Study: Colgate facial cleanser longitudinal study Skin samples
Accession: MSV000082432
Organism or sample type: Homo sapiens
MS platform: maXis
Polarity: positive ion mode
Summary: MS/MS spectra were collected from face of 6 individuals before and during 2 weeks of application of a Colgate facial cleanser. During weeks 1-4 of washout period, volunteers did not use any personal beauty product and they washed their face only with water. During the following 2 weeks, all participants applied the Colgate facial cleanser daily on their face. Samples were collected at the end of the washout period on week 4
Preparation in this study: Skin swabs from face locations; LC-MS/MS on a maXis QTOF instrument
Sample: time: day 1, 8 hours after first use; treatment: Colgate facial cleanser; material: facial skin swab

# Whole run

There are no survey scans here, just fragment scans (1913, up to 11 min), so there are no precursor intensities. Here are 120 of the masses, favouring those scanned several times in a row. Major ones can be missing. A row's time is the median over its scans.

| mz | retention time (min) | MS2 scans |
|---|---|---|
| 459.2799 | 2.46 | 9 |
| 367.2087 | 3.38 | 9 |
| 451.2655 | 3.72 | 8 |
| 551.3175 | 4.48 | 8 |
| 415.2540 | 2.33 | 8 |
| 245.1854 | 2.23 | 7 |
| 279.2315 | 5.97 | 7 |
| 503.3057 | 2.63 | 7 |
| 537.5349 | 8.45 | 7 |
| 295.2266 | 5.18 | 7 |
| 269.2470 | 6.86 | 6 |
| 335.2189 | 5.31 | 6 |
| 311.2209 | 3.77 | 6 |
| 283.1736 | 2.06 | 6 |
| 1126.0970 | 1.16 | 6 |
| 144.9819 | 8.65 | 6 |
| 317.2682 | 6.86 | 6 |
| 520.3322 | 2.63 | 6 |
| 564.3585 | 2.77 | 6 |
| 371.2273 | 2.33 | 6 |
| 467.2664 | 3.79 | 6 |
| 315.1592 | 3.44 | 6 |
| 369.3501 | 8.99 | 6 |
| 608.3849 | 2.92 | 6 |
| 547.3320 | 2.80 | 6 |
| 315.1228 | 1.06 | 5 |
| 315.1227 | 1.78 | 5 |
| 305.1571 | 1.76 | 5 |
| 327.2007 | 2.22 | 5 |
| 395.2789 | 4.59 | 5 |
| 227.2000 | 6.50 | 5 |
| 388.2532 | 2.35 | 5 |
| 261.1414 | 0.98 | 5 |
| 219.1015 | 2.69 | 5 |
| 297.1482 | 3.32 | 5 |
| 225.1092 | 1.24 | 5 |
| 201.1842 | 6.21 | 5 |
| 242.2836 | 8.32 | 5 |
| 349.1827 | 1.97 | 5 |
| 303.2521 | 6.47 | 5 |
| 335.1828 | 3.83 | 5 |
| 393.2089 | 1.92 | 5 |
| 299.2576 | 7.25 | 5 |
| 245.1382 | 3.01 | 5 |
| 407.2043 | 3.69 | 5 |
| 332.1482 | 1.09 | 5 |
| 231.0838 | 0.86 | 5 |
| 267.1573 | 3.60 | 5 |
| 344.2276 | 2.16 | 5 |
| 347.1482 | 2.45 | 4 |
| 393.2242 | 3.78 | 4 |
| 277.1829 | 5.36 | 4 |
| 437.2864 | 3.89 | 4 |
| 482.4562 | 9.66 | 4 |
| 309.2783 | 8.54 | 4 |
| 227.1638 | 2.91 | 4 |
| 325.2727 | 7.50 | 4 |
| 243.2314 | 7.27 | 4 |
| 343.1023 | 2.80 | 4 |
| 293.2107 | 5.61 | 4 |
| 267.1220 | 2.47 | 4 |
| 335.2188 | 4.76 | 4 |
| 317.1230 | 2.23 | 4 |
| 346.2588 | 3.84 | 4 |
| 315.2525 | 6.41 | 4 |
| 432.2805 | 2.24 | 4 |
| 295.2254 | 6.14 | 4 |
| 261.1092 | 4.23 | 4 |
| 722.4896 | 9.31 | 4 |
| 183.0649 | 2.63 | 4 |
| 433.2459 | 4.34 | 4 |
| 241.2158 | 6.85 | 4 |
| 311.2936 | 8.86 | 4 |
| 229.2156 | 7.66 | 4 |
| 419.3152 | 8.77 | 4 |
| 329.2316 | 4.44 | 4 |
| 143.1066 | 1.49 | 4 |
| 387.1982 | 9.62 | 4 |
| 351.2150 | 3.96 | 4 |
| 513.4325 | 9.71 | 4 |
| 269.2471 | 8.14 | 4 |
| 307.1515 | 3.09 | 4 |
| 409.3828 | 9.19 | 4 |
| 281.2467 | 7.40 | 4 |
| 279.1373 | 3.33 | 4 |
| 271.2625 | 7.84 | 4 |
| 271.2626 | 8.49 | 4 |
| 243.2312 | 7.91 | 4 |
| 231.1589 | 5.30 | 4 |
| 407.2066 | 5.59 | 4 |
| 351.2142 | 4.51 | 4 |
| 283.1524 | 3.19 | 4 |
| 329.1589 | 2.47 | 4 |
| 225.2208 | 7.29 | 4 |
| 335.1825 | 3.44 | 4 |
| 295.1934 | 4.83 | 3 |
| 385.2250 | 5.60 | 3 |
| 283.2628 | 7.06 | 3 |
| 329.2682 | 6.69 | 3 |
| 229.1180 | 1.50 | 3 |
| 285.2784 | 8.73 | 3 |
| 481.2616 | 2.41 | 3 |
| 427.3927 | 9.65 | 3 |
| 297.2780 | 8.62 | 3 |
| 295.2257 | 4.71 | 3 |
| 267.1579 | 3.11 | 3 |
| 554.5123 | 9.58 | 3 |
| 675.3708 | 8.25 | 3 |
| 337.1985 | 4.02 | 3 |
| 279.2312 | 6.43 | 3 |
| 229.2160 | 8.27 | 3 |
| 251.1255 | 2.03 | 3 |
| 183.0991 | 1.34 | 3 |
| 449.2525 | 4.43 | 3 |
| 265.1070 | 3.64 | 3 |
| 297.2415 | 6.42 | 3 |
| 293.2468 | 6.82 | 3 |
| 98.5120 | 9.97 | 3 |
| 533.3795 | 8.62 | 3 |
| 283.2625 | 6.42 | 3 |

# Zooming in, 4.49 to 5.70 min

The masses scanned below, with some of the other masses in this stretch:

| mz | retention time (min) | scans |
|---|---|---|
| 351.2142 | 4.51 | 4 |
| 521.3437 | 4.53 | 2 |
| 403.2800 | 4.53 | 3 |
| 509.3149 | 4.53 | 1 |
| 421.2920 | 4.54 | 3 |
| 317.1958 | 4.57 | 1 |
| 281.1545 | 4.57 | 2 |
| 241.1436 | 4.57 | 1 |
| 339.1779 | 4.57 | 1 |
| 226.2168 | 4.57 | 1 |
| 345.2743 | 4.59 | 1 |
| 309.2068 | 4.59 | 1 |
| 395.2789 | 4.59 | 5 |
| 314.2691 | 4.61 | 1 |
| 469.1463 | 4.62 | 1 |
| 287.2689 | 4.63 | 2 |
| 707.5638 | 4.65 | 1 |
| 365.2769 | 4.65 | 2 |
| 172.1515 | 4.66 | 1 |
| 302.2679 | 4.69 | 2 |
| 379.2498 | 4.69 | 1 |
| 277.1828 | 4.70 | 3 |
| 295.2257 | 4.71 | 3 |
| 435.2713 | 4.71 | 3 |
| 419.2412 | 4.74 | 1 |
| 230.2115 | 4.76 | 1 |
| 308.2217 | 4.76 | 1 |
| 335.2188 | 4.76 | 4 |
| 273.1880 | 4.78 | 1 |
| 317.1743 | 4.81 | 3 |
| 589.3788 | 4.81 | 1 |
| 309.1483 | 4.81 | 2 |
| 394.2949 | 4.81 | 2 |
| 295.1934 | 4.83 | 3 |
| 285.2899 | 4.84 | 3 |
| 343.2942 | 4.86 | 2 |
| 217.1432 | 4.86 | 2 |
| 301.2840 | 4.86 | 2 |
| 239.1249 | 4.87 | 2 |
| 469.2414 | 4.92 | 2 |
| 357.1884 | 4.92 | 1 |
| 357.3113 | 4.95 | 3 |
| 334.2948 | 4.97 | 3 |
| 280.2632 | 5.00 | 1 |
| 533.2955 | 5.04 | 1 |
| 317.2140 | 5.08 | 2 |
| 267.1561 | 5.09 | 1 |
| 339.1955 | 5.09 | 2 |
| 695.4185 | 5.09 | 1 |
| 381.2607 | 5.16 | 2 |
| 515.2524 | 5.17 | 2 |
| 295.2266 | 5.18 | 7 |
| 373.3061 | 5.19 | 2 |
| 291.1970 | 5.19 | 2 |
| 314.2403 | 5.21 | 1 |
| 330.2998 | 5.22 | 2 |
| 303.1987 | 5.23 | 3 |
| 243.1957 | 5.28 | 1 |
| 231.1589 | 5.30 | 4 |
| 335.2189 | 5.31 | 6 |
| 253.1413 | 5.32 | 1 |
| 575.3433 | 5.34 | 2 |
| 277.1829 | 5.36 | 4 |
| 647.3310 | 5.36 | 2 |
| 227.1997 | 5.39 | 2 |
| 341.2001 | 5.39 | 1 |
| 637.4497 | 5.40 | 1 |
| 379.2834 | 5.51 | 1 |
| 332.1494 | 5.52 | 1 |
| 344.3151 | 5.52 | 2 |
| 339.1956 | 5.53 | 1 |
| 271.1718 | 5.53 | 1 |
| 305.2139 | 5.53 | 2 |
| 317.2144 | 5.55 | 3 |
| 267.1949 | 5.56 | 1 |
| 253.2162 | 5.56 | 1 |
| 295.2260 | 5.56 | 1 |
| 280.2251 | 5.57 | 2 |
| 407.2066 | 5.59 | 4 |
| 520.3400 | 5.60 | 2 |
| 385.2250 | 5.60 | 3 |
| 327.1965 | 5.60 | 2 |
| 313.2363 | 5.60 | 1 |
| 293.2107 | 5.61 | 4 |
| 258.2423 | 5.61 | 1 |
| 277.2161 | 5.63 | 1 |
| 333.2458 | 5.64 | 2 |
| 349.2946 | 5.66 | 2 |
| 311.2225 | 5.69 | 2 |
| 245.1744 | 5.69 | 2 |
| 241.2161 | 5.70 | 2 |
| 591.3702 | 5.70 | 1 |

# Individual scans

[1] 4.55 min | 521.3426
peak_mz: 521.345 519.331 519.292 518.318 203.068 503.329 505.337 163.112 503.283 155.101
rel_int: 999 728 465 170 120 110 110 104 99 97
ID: Losses from the precursor: H2O to 503.329. No confident formula. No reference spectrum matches.

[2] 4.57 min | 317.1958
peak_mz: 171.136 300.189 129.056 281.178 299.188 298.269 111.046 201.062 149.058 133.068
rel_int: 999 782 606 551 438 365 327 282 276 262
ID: Tentative composition C16H29O6+. This scan alone may not settle the call. Some main peaks are unassigned, so the spectrum may be mixed.

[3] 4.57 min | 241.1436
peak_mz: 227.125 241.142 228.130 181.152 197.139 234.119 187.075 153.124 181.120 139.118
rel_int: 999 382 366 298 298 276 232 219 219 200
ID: Tentative composition C13H21O4+. This scan alone may not settle the call. Some main peaks are unassigned, so the spectrum may be mixed.

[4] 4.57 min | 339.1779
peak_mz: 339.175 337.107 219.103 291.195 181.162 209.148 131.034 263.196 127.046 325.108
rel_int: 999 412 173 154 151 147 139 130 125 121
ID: Ion formula C16H28NaO6+; adduct and structure open. This ion alone may not settle the call.

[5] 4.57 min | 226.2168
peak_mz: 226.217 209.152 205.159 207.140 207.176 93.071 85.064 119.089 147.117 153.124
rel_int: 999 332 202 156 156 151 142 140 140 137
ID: Tentative composition C14H28NO+. This scan alone may not settle the call.

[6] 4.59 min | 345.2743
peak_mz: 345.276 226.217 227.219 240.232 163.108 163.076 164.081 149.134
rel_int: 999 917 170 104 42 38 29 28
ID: Likely formula C18H36N2O4 ([M+H]+, ion C18H37N2O4+). Confidence 0.81.
Possible structures for C18H36N2O4 [M+H]+ (probability):
- CCCCCCCCCCCC(=O)NCCN(CCO)CC(=O)O 0.49
- CCCCCCCCCCCC(=O)N(CCO)CCNCC(=O)O 0.04
- something else 0.47

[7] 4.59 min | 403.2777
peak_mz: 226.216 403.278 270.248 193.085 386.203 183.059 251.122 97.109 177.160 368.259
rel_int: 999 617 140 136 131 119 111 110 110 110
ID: Tentatively CCCCCCCCCCCC(=O)NCCN(CCOCC(=O)O)CC(=O)O or a related isomer (C20H38N2O6, [M+H]+). This scan alone may not settle the call. Confidence 0.61.

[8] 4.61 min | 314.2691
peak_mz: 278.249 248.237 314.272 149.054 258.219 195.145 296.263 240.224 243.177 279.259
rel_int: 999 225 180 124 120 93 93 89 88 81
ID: Losses from the precursor: 2 H2O to 278.249. Ion formula C18H36NO3+; adduct and structure open. This scan alone may not settle the call. Confidence 0.94.

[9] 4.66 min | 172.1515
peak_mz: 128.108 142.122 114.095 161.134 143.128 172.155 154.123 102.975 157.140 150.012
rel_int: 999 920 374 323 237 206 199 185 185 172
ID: No confident formula. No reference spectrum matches.

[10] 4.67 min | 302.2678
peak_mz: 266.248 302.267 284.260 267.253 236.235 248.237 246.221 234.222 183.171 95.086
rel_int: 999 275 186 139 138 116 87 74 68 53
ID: Losses from the precursor: 2 H2O to 266.248, 3 H2O to 248.237. A weak lead: SPB 17:1;O3, C17H35NO3, [M+H]+. Confidence 0.66.

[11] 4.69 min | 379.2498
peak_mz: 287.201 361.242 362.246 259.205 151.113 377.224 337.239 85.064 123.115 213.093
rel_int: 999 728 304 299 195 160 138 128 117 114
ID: Losses from the precursor: C2H2O to 337.239. Tentative composition C22H35O5+. This scan alone may not settle the call. Confidence 0.75.

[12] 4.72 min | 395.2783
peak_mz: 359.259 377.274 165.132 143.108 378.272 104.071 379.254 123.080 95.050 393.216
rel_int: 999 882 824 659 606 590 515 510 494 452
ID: Losses from the precursor: 2 H2O to 359.259. Tentative composition C23H39O5+.

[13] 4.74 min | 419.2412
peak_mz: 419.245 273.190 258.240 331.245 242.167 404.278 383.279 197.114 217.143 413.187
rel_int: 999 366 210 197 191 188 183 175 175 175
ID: No confident formula. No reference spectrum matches.

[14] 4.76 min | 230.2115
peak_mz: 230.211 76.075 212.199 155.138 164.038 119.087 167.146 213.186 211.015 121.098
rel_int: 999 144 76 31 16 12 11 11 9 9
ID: Likely formula C13H27NO2 ([M+H]+, ion C13H28NO2+). This scan alone may not settle the call. Confidence 0.93.
Possible structures for C13H27NO2 [M+H]+ (probability):
- N-(2-hydroxypropyl)decanamide, CCCCCCCCCC(=O)NCC(C)O 0.09
- N-(2-hydroxyethyl)-N-methyldecanamide, CCCCCCCCCC(=O)N(C)CCO 0.07
- something else 0.84

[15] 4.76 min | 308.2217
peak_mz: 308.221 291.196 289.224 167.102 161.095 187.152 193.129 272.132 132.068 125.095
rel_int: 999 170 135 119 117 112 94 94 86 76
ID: Losses from the precursor: NH3 to 291.196. Ion formula C18H30NO3+; adduct and structure open.

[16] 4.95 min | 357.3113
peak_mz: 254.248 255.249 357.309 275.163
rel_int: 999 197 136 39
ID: Likely formula C20H40N2O3 ([M+H]+, ion C20H41N2O3+). Confidence 0.92.
Possible structures for C20H40N2O3 [M+H]+ (probability):
- carboxymethyl-dimethyl-[3-(tridecanoylamino)propyl]azanium, CCCCCCCCCCCCC(=O)NCCC[N+](C)(C)CC(=O)[O-] 0.29
- carboxymethyl-[4-(dodecylamino)-4-oxobutyl]-dimethylazanium, CCCCCCCCCCCCNC(=O)CCC[N+](C)(C)CC(=O)[O-] 0.03
- something else 0.68

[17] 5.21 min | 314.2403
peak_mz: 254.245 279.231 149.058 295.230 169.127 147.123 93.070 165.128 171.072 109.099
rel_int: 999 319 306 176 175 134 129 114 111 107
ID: Small ions: 93.070 C7H9+. No confident formula. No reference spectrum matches.

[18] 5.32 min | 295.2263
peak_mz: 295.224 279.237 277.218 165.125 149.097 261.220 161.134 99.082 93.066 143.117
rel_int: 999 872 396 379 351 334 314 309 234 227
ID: Ion formula C18H31O3+; adduct and structure open.

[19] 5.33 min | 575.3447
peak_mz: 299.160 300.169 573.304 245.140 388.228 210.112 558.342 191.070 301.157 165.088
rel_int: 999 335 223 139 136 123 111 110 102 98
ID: Tentative composition C29H51O11+. This scan alone may not settle the call.

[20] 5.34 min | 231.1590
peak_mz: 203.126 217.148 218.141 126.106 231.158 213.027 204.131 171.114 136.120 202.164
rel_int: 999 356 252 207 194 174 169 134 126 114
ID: Ion formula C12H23O4+; adduct and structure open. This scan alone may not settle the call.

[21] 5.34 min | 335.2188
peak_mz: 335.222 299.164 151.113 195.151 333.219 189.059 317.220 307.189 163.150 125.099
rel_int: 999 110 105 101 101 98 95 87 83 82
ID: Tentative composition C20H31O4+. This scan alone may not settle the call.

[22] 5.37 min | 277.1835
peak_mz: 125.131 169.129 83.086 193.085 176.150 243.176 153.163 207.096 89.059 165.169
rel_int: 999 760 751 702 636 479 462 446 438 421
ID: Tentative composition C14H29O3S+. This scan alone may not settle the call.

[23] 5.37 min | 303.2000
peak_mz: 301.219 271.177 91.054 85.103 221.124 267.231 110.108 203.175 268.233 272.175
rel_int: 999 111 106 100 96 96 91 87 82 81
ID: Small ions: 91.054 C7H7+. No confident formula. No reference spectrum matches.

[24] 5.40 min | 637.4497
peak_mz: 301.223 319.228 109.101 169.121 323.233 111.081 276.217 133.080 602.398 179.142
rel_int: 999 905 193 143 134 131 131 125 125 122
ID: The ion at 319.228 would be the monomer if this is a proton-bound dimer. Small ions: 111.081 C7H11O+, 109.101 C8H13+. No confident formula. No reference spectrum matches.

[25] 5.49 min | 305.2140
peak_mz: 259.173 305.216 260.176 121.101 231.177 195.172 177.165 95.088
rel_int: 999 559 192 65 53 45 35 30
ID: Losses from the precursor: C2H6O to 259.173. Tentative composition C16H33O3S+. This scan alone may not settle the call. Confidence 0.73.

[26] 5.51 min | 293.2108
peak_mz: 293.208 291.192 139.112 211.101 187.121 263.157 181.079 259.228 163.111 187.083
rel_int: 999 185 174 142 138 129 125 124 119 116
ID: Tentative composition C18H29O3+.

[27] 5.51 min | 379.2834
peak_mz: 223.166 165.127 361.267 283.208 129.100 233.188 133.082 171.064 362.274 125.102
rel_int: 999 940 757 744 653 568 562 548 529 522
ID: Tentative composition C23H39O4+. This scan alone may not settle the call. Some main peaks are unassigned, so the spectrum may be mixed.

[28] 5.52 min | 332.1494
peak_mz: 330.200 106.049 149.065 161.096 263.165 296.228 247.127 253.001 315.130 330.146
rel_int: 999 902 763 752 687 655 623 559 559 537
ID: Tentative composition C18H22NO5+. This scan alone may not settle the call. Some main peaks are unassigned, so the spectrum may be mixed.

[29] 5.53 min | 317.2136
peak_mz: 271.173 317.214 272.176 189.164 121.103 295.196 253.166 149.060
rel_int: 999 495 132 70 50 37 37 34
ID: Losses from the precursor: C2H6O to 271.173. Ranked ion formulas (unconfirmed): C17H33O3S+, score 0.25. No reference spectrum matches.

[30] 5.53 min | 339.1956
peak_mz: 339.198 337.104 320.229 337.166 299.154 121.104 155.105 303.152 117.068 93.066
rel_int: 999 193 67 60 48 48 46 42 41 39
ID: Tentative composition C22H27O3+.

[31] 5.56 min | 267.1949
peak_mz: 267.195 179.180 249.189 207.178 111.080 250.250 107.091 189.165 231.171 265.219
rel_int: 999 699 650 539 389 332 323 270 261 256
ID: Ion formula C16H27O3+; adduct and structure open.

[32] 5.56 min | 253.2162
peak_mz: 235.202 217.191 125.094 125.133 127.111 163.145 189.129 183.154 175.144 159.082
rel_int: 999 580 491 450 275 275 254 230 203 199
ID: Ion formula C16H29O2+; adduct and structure open. This scan alone may not settle the call. Some main peaks are unassigned, so the spectrum may be mixed.

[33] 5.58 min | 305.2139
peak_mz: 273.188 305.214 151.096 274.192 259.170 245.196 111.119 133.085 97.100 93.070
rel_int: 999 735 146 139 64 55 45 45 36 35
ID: Losses from the precursor: CH4O to 273.188. Tentative composition C16H33O3S+. Confidence 0.61.

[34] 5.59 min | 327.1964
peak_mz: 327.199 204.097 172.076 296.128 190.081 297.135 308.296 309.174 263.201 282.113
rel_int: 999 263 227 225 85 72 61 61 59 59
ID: Tentative composition C18H31O3S+. This scan alone may not settle the call.

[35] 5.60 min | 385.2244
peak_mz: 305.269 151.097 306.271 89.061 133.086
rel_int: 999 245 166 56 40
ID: Losses from the precursor: SO3 to 305.269. Tentatively 2-[2-(2-undecoxyethoxy)ethoxy]ethyl hydrogen sulfate, CCCCCCCCCCCOCCOCCOCCOS(=O)(=O)O or a related isomer (C17H36O7S, [M+H]+). Confidence 0.62. Class: Organic sulfuric acids and derivatives.

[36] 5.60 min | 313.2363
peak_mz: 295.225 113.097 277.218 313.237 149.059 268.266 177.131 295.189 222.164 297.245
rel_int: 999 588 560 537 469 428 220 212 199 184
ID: Losses from the precursor: H2O to 295.225. Likely formula C18H32O4 ([M+H]+, ion C18H33O4+).

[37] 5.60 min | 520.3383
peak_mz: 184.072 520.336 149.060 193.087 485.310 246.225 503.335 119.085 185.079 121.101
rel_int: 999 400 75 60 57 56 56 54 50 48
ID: A weak lead: LPC 18:2, C26H50NO7P, [M+H]+. Confidence 0.65.

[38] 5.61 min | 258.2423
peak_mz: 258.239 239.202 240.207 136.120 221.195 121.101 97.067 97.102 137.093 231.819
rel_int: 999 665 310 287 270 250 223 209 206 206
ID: Small ions: 97.102 C7H13+. No confident formula. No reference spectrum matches.

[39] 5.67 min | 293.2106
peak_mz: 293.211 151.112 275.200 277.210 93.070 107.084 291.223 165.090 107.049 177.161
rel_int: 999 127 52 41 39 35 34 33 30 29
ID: Losses from the precursor: H2O to 275.200. Ion formula C18H29O3+; adduct and structure open.

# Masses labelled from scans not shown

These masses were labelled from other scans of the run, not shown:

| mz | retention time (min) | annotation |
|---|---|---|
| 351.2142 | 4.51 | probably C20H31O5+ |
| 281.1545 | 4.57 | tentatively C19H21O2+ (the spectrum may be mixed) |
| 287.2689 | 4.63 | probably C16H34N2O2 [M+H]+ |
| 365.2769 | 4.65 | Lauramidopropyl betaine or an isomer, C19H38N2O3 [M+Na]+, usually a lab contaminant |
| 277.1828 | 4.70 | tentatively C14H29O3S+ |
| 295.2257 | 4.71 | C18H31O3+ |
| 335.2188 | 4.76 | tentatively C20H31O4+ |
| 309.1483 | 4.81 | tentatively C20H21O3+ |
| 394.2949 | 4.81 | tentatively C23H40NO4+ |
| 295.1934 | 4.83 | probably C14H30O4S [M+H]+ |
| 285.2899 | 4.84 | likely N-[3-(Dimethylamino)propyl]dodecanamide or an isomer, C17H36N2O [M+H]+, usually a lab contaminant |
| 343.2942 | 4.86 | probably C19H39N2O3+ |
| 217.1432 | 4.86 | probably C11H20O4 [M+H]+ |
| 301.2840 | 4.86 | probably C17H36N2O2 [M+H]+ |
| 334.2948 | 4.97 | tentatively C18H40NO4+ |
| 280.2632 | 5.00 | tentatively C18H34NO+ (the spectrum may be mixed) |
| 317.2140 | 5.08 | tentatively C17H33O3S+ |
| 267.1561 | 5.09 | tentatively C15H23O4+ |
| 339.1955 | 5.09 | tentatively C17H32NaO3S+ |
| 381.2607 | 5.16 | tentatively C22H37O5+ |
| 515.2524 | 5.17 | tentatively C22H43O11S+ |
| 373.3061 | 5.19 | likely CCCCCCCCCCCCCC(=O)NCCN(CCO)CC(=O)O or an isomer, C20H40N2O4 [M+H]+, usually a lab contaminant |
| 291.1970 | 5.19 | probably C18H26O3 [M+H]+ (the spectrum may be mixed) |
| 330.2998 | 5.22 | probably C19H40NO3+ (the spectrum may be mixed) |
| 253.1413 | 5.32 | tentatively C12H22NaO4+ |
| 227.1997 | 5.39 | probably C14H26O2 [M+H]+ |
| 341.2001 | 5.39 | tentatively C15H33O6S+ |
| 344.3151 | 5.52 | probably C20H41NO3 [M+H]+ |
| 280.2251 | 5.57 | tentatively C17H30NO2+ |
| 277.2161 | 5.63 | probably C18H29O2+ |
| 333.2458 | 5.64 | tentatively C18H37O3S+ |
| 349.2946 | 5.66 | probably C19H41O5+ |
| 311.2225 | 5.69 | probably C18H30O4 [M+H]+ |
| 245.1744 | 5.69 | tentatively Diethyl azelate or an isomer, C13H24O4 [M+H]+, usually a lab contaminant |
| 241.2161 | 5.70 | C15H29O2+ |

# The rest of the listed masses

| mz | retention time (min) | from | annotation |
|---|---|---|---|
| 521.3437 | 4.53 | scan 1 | no label |
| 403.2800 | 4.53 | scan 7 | tentatively CCCCCCCCCCCC(=O)NCCN(CCOCC(=O)O)CC(=O)O or an isomer, C20H38N2O6 [M+H]+, usually a lab contaminant |
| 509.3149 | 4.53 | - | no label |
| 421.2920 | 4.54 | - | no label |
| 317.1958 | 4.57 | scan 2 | tentatively C16H29O6+ (the spectrum may be mixed) |
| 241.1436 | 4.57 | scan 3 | tentatively C13H21O4+ (the spectrum may be mixed) |
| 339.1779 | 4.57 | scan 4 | probably C16H28NaO6+ |
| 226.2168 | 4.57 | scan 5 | tentatively C14H28NO+ |
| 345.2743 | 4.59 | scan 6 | probably C18H36N2O4 [M+H]+ |
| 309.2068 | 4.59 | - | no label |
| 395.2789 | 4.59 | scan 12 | tentatively C23H39O5+ |
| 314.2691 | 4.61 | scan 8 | probably C18H36NO3+ |
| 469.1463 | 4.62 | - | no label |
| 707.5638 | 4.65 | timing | probably [2M+Na]+ of the molecule that gives 365.2769 (Lauramidopropyl betaine or an isomer), usually a lab contaminant |
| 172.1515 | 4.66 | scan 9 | no label |
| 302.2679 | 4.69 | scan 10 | tentatively SPB 17:1;O3, C17H35NO3 [M+H]+ |
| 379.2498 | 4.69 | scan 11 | tentatively C22H35O5+ |
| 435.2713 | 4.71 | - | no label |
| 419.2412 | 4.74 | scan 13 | no label |
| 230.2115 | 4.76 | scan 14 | probably C13H27NO2 [M+H]+ |
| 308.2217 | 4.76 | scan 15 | probably C18H30NO3+ |
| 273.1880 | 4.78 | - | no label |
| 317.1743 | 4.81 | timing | probably [M+Na]+ of the molecule that gives 295.1934 (C14H30O4S) |
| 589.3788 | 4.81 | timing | probably [2M+H]+ of the molecule that gives 295.1934 (C14H30O4S) |
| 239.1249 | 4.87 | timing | probably [M+Na]+ of the molecule that gives 217.1432 (C11H20O4) |
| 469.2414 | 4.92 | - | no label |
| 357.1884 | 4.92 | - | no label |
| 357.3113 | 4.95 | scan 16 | probably C20H40N2O3 [M+H]+ |
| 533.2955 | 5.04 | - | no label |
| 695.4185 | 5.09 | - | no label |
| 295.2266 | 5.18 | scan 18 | probably C18H31O3+ |
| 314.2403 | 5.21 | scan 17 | no label |
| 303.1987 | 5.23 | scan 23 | no label |
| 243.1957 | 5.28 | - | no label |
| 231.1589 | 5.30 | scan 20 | probably C12H23O4+ |
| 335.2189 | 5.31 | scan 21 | tentatively C20H31O4+ |
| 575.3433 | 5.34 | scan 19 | tentatively C29H51O11+ |
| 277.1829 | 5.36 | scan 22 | tentatively C14H29O3S+ |
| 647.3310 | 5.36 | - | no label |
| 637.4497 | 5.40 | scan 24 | no label |
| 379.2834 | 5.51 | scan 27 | tentatively C23H39O4+ (the spectrum may be mixed) |
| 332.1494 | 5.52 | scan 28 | tentatively C18H22NO5+ (the spectrum may be mixed) |
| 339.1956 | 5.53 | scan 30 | tentatively C22H27O3+ |
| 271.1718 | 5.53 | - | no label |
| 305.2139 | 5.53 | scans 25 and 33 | tentatively C16H33O3S+ |
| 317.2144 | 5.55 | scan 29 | no label |
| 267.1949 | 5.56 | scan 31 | probably C16H27O3+ |
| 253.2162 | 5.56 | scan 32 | probably C16H29O2+ (the spectrum may be mixed) |
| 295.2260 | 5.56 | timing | probably [M+H-H2O]+ of the molecule that gives 313.2363 (C18H32O4) |
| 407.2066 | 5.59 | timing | probably [M+Na]+ of the molecule that gives 385.2250 (C17H36O7S), usually a lab contaminant |
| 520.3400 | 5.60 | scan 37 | tentatively LPC 18:2, C26H50NO7P [M+H]+ |
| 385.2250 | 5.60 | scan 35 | tentatively 2-[2-(2-undecoxyethoxy)ethoxy]ethyl hydrogen sulfate or an isomer, C17H36O7S [M+H]+, usually a lab contaminant |
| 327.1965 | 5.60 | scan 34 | tentatively C18H31O3S+ |
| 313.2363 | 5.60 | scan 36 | probably C18H32O4 [M+H]+ |
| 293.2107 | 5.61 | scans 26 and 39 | tentatively C18H29O3+ |
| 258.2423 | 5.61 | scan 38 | no label |
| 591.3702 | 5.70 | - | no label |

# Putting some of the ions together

- At 4.65 min, 2 masses probably come from one molecule, Lauramidopropyl betaine or an isomer (C19H38N2O3), usually a lab contaminant: 365.2769 [M+Na]+ and 707.5638 [2M+Na]+.
- At 4.83 min, 3 masses probably come from one molecule, C14H30O4S: 295.1934 [M+H]+, 317.1743 [M+Na]+ and 589.3788 [2M+H]+.
- At 4.86 min, 2 masses probably come from one molecule, C11H20O4: 217.1432 [M+H]+ and 239.1249 [M+Na]+.
- At 5.60 min, 2 masses probably come from one molecule, tentatively 2-[2-(2-undecoxyethoxy)ethoxy]ethyl hydrogen sulfate or an isomer (C17H36O7S), usually a lab contaminant: 385.2250 [M+H]+ and 407.2066 [M+Na]+.
- At 5.60 min, 2 masses probably come from one molecule, C18H32O4: 313.2363 [M+H]+ and 295.2260 [M+H-H2O]+.